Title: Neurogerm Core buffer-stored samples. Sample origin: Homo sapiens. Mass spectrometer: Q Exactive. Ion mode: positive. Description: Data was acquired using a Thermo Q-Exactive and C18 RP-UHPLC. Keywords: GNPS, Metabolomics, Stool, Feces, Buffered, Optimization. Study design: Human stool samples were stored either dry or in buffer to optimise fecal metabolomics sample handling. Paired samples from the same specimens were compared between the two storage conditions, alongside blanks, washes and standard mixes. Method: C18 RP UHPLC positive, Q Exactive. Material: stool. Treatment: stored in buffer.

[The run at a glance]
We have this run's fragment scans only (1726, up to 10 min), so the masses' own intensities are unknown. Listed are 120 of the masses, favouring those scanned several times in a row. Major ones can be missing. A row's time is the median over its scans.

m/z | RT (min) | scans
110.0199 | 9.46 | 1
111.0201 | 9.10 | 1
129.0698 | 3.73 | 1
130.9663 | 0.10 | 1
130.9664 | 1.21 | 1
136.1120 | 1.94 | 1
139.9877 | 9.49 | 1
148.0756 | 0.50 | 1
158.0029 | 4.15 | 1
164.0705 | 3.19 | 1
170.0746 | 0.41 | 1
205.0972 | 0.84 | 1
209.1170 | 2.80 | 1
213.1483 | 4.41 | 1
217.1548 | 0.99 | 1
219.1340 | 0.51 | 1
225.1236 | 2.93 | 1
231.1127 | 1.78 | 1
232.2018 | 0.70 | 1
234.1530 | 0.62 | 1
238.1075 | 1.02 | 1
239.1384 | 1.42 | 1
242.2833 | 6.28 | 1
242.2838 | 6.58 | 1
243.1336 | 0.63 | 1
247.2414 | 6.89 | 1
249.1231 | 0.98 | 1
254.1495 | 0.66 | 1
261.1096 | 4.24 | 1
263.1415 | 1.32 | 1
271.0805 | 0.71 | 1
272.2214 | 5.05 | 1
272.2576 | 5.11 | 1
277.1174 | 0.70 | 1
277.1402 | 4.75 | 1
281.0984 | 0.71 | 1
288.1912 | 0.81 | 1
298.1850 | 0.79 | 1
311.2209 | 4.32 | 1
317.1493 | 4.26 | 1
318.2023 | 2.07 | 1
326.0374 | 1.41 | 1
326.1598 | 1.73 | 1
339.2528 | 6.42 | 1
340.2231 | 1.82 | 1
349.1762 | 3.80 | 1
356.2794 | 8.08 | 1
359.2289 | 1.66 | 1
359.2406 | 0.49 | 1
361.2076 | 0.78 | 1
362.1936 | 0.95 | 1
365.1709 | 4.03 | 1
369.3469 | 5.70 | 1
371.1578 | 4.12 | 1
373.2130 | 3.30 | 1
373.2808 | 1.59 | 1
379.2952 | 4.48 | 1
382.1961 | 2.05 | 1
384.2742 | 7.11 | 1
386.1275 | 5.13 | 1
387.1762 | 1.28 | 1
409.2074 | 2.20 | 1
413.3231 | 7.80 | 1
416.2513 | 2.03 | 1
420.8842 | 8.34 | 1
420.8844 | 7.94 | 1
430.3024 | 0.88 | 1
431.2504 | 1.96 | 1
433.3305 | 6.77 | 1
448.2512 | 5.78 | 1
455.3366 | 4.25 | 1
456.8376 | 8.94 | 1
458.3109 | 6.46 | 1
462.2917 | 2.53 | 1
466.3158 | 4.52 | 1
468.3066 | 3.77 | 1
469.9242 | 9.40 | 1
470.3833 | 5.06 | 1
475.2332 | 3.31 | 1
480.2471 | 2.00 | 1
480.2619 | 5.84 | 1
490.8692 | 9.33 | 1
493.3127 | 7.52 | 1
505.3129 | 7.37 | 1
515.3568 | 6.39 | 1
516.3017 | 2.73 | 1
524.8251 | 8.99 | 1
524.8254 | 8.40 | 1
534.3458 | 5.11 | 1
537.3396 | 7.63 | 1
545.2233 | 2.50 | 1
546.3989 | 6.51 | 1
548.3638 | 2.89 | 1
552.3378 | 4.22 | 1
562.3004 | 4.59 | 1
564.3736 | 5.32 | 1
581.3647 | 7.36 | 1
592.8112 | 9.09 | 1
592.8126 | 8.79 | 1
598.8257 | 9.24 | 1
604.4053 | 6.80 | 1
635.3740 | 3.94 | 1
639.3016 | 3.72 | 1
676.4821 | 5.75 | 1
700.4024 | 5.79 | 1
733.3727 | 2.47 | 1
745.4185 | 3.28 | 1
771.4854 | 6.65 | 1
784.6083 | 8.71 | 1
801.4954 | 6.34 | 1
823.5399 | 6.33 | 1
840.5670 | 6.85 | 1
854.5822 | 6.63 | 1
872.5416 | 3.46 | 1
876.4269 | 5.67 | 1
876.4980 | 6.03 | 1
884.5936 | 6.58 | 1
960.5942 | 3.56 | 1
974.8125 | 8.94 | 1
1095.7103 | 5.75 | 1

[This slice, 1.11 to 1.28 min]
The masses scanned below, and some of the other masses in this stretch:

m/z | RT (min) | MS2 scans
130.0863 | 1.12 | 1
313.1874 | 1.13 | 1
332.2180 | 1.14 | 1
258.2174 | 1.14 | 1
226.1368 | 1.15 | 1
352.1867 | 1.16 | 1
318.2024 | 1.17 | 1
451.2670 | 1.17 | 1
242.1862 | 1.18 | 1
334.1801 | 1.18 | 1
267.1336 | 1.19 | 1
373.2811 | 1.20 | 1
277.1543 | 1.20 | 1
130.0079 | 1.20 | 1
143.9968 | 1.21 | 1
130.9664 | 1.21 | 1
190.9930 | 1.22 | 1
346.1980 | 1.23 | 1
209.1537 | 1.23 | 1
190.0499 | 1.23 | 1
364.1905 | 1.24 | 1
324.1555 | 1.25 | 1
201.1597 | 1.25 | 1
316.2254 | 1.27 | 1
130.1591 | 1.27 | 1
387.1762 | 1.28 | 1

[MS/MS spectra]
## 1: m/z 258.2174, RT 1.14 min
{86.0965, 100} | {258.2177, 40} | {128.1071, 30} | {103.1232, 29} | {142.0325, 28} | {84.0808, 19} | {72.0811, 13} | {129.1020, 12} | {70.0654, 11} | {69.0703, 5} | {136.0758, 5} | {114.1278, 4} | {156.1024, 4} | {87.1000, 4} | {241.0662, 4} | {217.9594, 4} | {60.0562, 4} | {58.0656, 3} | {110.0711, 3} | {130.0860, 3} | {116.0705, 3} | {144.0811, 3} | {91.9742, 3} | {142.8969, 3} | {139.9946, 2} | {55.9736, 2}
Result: Likely formula C13H27N3O2 ([M+H]+, ion C13H28N3O2+). Class: Carboxylic acids and derivatives.
Possible structures for C13H27N3O2 [M+H]+ (probability):
  CC(=O)NC(CC(C)C)C(=O)NCCCCCN (in silico) (10%)
  CCC(C)C(NC(C)=O)C(=O)NCCCCCN (in silico) (8%)
  not listed (82%)
Fragment ions:
  258.2177 C13H28N3O2+ (precursor)
  136.0758 C8H10NO+
  129.1020 C6H13N2O+
  128.1071 C7H14NO+
  114.1278 C7H16N+
  103.1232 C5H15N2+
  86.0965 C5H12N+
  84.0808 C5H10N+
  72.0811 C4H10N+
  70.0654 C4H8N+
  69.0703 C5H9+

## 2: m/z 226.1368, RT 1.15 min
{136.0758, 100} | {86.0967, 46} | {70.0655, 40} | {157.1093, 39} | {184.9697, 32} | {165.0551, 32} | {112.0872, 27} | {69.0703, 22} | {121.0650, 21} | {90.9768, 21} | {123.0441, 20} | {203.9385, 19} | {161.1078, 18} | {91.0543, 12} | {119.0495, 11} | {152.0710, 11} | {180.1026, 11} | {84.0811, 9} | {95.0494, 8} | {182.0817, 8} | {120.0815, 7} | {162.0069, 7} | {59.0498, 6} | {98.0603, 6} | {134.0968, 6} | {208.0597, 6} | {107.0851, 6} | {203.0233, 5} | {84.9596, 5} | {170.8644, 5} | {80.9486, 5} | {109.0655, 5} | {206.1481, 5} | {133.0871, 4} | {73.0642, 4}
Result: By mass alone: 134.0968 C9H12N+, 112.0872 C5H10N3+, 107.0851 C8H11+, 91.0543 C7H7+, 86.0967 C5H12N+, 84.0811 C5H10N+, 70.0655 C4H8N+, 69.0703 C5H9+. Commonly read as 86.0967 (leucine or isoleucine immonium), 70.0655 (proline immonium), though other structures fit. No confident formula. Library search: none.

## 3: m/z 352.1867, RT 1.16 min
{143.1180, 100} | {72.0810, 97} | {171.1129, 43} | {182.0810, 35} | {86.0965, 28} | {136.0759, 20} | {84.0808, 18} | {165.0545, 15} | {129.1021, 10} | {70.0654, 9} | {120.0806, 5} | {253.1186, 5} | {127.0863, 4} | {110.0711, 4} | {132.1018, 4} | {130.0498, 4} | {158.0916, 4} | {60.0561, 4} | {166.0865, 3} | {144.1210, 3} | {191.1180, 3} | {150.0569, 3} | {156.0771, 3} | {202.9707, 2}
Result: Likely formula C17H25N3O5 ([M+H]+, ion C17H26N3O5+). Class: Polypeptides.
Possible structures for C17H25N3O5 [M+H]+ (probability):
  Ala-Val-Tyr, CC(N)C(=O)NC(C(=O)NC(Cc1ccc(O)cc1)C(=O)O)C(C)C (51%)
  Val-Ala-Tyr, CC(NC(=O)C(N)C(C)C)C(=O)NC(Cc1ccc(O)cc1)C(=O)O (10%)
  Gly-Leu-Tyr, CC(C)CC(NC(=O)CN)C(=O)NC(Cc1ccc(O)cc1)C(=O)O (8%)
  not listed (31%)
Fragment ions:
  253.1186 C12H17N2O4+
  182.0810 C9H12NO3+
  171.1129 C8H15N2O2+
  165.0545 C9H9O3+
  143.1180 C7H15N2O+
  136.0759 C8H10NO+
  129.1021 C6H13N2O+
  127.0863 C6H11N2O+
  120.0806 C8H10N+
  110.0711 C5H8N3+
  86.0965 C5H12N+
  84.0808 C5H10N+
  72.0810 C4H10N+
  70.0654 C4H8N+

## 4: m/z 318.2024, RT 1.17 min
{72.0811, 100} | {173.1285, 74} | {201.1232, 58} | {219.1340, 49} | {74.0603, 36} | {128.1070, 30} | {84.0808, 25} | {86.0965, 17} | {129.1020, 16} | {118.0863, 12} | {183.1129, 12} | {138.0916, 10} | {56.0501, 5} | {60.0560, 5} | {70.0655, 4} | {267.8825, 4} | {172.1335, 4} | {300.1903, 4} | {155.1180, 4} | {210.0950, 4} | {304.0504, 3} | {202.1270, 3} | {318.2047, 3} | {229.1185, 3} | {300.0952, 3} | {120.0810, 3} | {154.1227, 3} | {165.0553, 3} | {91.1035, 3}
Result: Likely formula C14H27N3O5 ([M+H]+, ion C14H28N3O5+).
Possible structures for C14H27N3O5 [M+H]+ (probability):
  Val-Thr-Val, CC(C)C(N)C(=O)NC(C(=O)NC(C(=O)O)C(C)C)C(C)O (49%)
  not listed (51%)
Fragment ions:
  318.2047 C14H28N3O5+ (precursor)
  219.1340 C9H19N2O4+
  201.1232 C9H17N2O3+
  183.1129 C9H15N2O2+
  173.1285 C8H17N2O2+
  172.1335 C9H18NO2+
  138.0916 C8H12NO+
  129.1020 C6H13N2O+
  128.1070 C7H14NO+
  118.0863 C5H12NO2+
  86.0965 C5H12N+
  84.0808 C5H10N+
  74.0603 C3H8NO+
  72.0811 C4H10N+
  70.0655 C4H8N+
  56.0501 C3H6N+

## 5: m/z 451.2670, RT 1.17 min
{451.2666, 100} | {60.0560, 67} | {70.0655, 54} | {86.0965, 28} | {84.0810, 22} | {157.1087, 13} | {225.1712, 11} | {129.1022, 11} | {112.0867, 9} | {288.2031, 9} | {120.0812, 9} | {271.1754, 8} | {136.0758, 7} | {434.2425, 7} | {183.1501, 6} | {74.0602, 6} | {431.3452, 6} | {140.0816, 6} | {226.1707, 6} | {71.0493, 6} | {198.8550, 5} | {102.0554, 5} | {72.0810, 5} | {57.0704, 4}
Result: Likely formula C21H34N6O5 ([M+H]+, ion C21H35N6O5+). Class: Polypeptides.
Possible structures for C21H34N6O5 [M+H]+ (probability):
  arginyl-isoleucyl-tyrosine, CCC(C)C(NC(=O)C(N)CCCNC(=N)N)C(=O)NC(Cc1ccc(O)cc1)C(=O)O (16%)
  Arg-Leu-Tyr, CC(C)CC(NC(=O)C(N)CCCN=C(N)N)C(=O)NC(Cc1ccc(O)cc1)C(=O)O (9%)
  not listed (75%)
Fragment ions:
  451.2666 C21H35N6O5+ (precursor)
  288.2031 C12H26N5O3+
  271.1754 C12H23N4O3+
  225.1712 C11H21N4O+
  183.1501 C10H19N2O+
  157.1087 C6H13N4O+
  140.0816 C6H10N3O+
  136.0758 C8H10NO+
  129.1022 C6H13N2O+
  120.0812 C8H10N+
  112.0867 C5H10N3+
  102.0554 C4H8NO2+
  86.0965 C5H12N+
  84.0810 C5H10N+
  74.0602 C3H8NO+
  72.0810 C4H10N+
  71.0493 C4H7O+
  70.0655 C4H8N+
  57.0704 C4H9+

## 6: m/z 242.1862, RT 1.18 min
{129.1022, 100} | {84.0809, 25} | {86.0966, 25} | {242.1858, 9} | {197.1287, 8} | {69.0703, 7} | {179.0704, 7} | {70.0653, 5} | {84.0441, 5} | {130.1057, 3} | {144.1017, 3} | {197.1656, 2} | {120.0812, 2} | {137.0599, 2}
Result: Ion formula C12H24N3O2+; adduct and structure open. Class: Carboxylic acids and derivatives.
Possible structures (probability):
  isoleucyl-lysine, CCC(C)C(N)C(=O)NC(CCCCN)C(=O)O as [M+H-H2O]+ (8%)
  3-(4-aminobutyl)-6-(2-methylpropyl)piperazine-2,5-dione, CC(C)CC1NC(=O)C(CCCCN)NC1=O as [M+H]+ (8%)
  not listed (84%)
Fragment ions:
  242.1858 C12H24N3O2+ (precursor)
  197.1287 C10H17N2O2+
  129.1022 C6H13N2O+
  86.0966 C5H12N+
  84.0809 C5H10N+
  84.0441 C4H6NO+
  70.0653 C4H8N+
  69.0703 C5H9+

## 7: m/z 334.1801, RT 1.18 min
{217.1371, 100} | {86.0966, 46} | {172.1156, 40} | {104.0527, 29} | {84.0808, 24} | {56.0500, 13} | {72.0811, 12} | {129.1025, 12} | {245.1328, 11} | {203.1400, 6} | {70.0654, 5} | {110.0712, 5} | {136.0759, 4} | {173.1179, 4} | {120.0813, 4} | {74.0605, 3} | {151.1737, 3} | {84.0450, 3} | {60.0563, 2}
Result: [M+H]+ of C14H27N3O4S; a weak lead is Met-Leu-Ala, CSCCC(N)C(=O)NC(CC(C)C)C(=O)NC(C)C(=O)O or something close to it.
Possible structures for C14H27N3O4S [M+H]+ (probability):
  Met-Leu-Ala, CSCCC(N)C(=O)NC(CC(C)C)C(=O)NC(C)C(=O)O (14%)
  Met-Ile-Ala, CCC(C)C(NC(=O)C(N)CCSC)C(=O)NC(C)C(=O)O (9%)
  not listed (77%)
Fragment ions:
  217.1371 C10H21N2OS+
  172.1156 C9H18NS+
  136.0759 C8H10NO+
  129.1025 C6H13N2O+
  110.0712 C5H8N3+
  104.0527 C4H10NS+
  86.0966 C5H12N+
  84.0808 C5H10N+
  72.0811 C4H10N+
  70.0654 C4H8N+
  56.0500 C3H6N+

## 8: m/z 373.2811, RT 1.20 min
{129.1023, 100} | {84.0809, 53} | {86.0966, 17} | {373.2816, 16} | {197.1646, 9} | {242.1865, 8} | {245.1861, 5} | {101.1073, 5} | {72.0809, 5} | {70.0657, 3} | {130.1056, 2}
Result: [M+H]+ of C18H36N4O4; a weak lead is Leu-Lys-Leu, CC(C)CC(N)C(=O)NC(CCCCN)C(=O)NC(CC(C)C)C(=O)O or something close to it. Class: Polypeptides.
Fragment ions:
  373.2816 C18H37N4O4+ (precursor)
  245.1861 C12H25N2O3+
  242.1865 C12H24N3O2+
  197.1646 C11H21N2O+
  129.1023 C6H13N2O+
  101.1073 C5H13N2+
  86.0966 C5H12N+
  84.0809 C5H10N+
  72.0809 C4H10N+

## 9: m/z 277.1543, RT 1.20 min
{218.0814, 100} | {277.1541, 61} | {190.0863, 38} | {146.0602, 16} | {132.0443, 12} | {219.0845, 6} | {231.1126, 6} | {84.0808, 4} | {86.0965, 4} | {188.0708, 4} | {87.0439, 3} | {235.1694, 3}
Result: Best ion formula, uncertain: C15H21N2O3+.
Possible structures for C15H21N2O3 [M]+ (probability):
  C[N+](C)(C)CCOC(=O)CC1C(=O)Nc2ccccc21 (in silico) (13%)
  not listed (87%)
Fragment ions:
  277.1541 C15H21N2O3+ (precursor)
  231.1126 C13H15N2O2+
  218.0814 C12H12NO3+
  190.0863 C11H12NO2+
  146.0602 C9H8NO+
  132.0443 C8H6NO+

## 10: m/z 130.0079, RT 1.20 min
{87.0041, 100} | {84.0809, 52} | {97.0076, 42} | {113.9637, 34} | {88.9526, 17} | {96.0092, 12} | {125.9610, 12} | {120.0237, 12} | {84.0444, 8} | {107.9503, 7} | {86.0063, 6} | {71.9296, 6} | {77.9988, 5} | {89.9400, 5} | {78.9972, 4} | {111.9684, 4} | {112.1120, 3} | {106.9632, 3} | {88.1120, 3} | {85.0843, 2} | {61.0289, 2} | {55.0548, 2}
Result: No confident formula. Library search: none.

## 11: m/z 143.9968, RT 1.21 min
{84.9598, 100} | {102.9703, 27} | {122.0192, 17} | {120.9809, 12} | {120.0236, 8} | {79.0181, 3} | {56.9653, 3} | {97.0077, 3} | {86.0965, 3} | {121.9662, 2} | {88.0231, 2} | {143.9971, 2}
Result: Reads as inorganic or metal-containing ion.

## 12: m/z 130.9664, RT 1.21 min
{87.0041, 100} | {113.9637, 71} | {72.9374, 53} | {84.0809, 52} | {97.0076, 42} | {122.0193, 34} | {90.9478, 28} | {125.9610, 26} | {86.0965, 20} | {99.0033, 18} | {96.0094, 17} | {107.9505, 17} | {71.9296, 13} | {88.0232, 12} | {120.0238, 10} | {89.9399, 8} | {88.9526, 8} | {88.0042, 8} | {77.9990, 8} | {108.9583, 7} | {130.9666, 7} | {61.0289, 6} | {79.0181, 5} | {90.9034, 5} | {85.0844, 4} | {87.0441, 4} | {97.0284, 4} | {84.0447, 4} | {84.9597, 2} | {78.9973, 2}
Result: Reads as iron adduct ion (FeC2H5NO2+).

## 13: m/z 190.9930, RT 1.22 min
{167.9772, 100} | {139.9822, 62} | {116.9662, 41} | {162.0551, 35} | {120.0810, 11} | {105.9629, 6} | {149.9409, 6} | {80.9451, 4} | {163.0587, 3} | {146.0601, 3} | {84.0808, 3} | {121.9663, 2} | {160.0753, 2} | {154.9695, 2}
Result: Reads as inorganic or metal-containing ion.

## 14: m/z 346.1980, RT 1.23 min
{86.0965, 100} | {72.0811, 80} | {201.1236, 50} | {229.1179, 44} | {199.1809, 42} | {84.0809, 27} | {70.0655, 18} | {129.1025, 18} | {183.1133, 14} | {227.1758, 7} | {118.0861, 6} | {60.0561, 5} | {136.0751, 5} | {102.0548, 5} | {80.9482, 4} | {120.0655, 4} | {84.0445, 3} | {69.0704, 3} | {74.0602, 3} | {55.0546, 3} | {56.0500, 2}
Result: Likely formula C15H27N3O6 ([M+H]+, ion C15H28N3O6+).
Fragment ions:
  229.1179 C10H17N2O4+
  227.1758 C12H23N2O2+
  201.1236 C9H17N2O3+
  199.1809 C11H23N2O+
  183.1133 C9H15N2O2+
  136.0751 C8H10NO+
  129.1025 C6H13N2O+
  120.0655 C4H10NO3+
  118.0861 C5H12NO2+
  102.0548 C4H8NO2+
  86.0965 C5H12N+
  84.0809 C5H10N+
  72.0811 C4H10N+
  70.0655 C4H8N+

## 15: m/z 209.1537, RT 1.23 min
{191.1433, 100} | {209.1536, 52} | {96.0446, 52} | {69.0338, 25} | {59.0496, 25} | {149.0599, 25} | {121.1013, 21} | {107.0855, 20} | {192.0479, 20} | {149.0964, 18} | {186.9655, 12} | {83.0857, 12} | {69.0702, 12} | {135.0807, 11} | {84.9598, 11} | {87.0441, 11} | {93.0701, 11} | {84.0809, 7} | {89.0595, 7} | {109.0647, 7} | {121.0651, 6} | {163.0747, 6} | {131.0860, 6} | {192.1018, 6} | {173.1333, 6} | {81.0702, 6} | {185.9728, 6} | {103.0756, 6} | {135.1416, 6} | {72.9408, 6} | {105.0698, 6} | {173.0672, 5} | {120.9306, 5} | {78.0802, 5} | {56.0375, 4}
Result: Ion formula C13H21O2+; adduct and structure open.
Possible structures for C13H20O2 [M+H]+ (probability):
  CC(=O)C=CC12OC1(C)CCCC2(C)C (46%)
  3-Hydroxy-5,8-megastigmadien-7-one, CC=CC(=O)C1=C(C)CC(O)CC1(C)C (5%)
  not listed (49%)
Fragment ions:
  209.1536 C13H21O2+ (precursor)
  191.1433 C13H19O+
  173.1333 C13H17+
  149.0964 C10H13O+
  135.0807 C9H11O+
  131.0860 C10H11+
  121.1013 C9H13+
  121.0651 C8H9O+
  109.0647 C7H9O+
  107.0855 C8H11+
  105.0698 C8H9+
  103.0756 C5H11O2+
  93.0701 C7H9+
  87.0441 C4H7O2+
  83.0857 C6H11+
  81.0702 C6H9+
  69.0702 C5H9+
  69.0338 C4H5O+
  59.0496 C3H7O+

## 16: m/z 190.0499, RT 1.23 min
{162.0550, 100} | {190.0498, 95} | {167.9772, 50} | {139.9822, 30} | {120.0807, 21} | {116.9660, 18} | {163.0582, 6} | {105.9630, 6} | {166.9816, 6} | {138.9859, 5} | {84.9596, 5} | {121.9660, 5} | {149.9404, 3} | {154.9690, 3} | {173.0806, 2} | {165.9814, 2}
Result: [M+H]+ of C10H7NO3, probably Kynurenic acid, O=C(O)c1cc(=O)c2ccccc2[nH]1.

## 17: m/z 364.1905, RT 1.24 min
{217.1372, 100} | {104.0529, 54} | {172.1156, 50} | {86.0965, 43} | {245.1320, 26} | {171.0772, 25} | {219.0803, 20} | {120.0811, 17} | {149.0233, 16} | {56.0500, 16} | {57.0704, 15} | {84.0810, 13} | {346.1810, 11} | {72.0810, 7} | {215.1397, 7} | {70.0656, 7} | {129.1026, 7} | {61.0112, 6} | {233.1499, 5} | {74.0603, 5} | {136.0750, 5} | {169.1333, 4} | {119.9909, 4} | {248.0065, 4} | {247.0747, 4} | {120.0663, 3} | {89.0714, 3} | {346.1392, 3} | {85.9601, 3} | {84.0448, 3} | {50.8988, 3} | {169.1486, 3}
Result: Likely formula C15H29N3O5S ([M+H]+, ion C15H30N3O5S+).
Fragment ions:
  245.1320 C11H21N2O2S+
  233.1499 C10H21N2O4+
  219.0803 C8H15N2O3S+
  217.1372 C10H21N2OS+
  215.1397 C10H19N2O3+
  172.1156 C9H18NS+
  171.0772 C7H11N2O3+
  149.0233 C8H5O3+
  136.0750 C8H10NO+
  129.1026 C6H13N2O+
  120.0811 C8H10N+
  104.0529 C4H10NS+
  86.0965 C5H12N+
  84.0810 C5H10N+
  74.0603 C3H8NO+
  72.0810 C4H10N+
  70.0656 C4H8N+
  61.0112 C2H5S+
  57.0704 C4H9+
  56.0500 C3H6N+

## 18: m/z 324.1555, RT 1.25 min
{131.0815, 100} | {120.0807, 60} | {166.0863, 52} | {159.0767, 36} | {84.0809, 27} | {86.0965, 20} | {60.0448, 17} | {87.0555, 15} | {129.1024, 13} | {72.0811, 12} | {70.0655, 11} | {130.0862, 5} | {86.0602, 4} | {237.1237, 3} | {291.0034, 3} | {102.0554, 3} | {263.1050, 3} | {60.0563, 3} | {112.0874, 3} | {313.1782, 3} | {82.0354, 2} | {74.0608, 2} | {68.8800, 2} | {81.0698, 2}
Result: Likely Ala-Ser-Phe, CC(N)C(=O)NC(CO)C(=O)NC(Cc1ccccc1)C(=O)O or a close isomer (C15H21N3O5, [M+H]+). Class: Polypeptides.
Fragment ions:
  166.0863 C9H12NO2+
  159.0767 C6H11N2O3+
  131.0815 C5H11N2O2+
  130.0862 C6H12NO2+
  129.1024 C6H13N2O+
  120.0807 C8H10N+
  87.0555 C3H7N2O+
  86.0965 C5H12N+
  84.0809 C5H10N+
  72.0811 C4H10N+
  70.0655 C4H8N+
  60.0448 C2H6NO+

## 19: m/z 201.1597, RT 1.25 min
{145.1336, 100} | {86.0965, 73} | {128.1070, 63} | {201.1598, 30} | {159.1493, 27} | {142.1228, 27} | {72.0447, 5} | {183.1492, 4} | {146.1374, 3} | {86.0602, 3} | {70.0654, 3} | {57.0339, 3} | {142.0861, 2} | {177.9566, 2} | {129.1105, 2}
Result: Level 2: C10H20N2O2 | [M+H]+ | CCC(=O)NCCCCCNC(C)=O.
Fragment ions:
  201.1598 C10H21N2O2+ (precursor)
  183.1492 C10H19N2O+
  159.1493 C8H19N2O+
  145.1336 C7H17N2O+
  142.1228 C8H16NO+
  128.1070 C7H14NO+
  86.0965 C5H12N+
  86.0602 C4H8NO+
  72.0447 C3H6NO+
  70.0654 C4H8N+
  57.0339 C3H5O+

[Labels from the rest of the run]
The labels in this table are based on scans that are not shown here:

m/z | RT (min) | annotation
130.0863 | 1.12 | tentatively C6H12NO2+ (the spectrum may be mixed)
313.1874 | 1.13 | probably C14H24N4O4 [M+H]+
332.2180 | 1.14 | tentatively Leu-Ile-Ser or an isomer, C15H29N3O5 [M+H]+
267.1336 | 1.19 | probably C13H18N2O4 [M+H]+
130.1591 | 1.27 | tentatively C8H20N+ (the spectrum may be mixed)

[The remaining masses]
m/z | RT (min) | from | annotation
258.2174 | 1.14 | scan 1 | probably C13H27N3O2 [M+H]+
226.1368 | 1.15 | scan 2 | unknown
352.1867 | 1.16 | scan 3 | probably C17H25N3O5 [M+H]+
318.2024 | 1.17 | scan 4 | probably C14H27N3O5 [M+H]+
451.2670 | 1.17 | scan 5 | probably C21H34N6O5 [M+H]+
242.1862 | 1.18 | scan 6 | C12H24N3O2+
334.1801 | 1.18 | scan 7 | tentatively Met-Leu-Ala or an isomer, C14H27N3O4S [M+H]+
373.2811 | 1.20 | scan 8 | tentatively Leu-Lys-Leu or an isomer, C18H36N4O4 [M+H]+
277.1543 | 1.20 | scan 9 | tentatively C15H21N2O3+
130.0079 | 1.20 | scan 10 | unknown
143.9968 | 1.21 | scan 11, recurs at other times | probably an inorganic or metal-containing ion (perhaps background, or a peak's tail)
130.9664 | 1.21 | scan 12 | probably an iron adduct ion
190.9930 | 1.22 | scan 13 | probably an inorganic or metal-containing ion
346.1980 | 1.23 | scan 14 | probably C15H27N3O6 [M+H]+
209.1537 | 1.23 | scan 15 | C13H21O2+
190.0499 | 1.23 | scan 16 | likely Kynurenic acid, C10H7NO3 [M+H]+
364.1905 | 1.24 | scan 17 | probably C15H29N3O5S [M+H]+
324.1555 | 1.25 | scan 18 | likely Ala-Ser-Phe or an isomer, C15H21N3O5 [M+H]+
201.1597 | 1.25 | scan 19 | putatively CCC(=O)NCCCCCNC(C)=O, C10H20N2O2 [M+H]+
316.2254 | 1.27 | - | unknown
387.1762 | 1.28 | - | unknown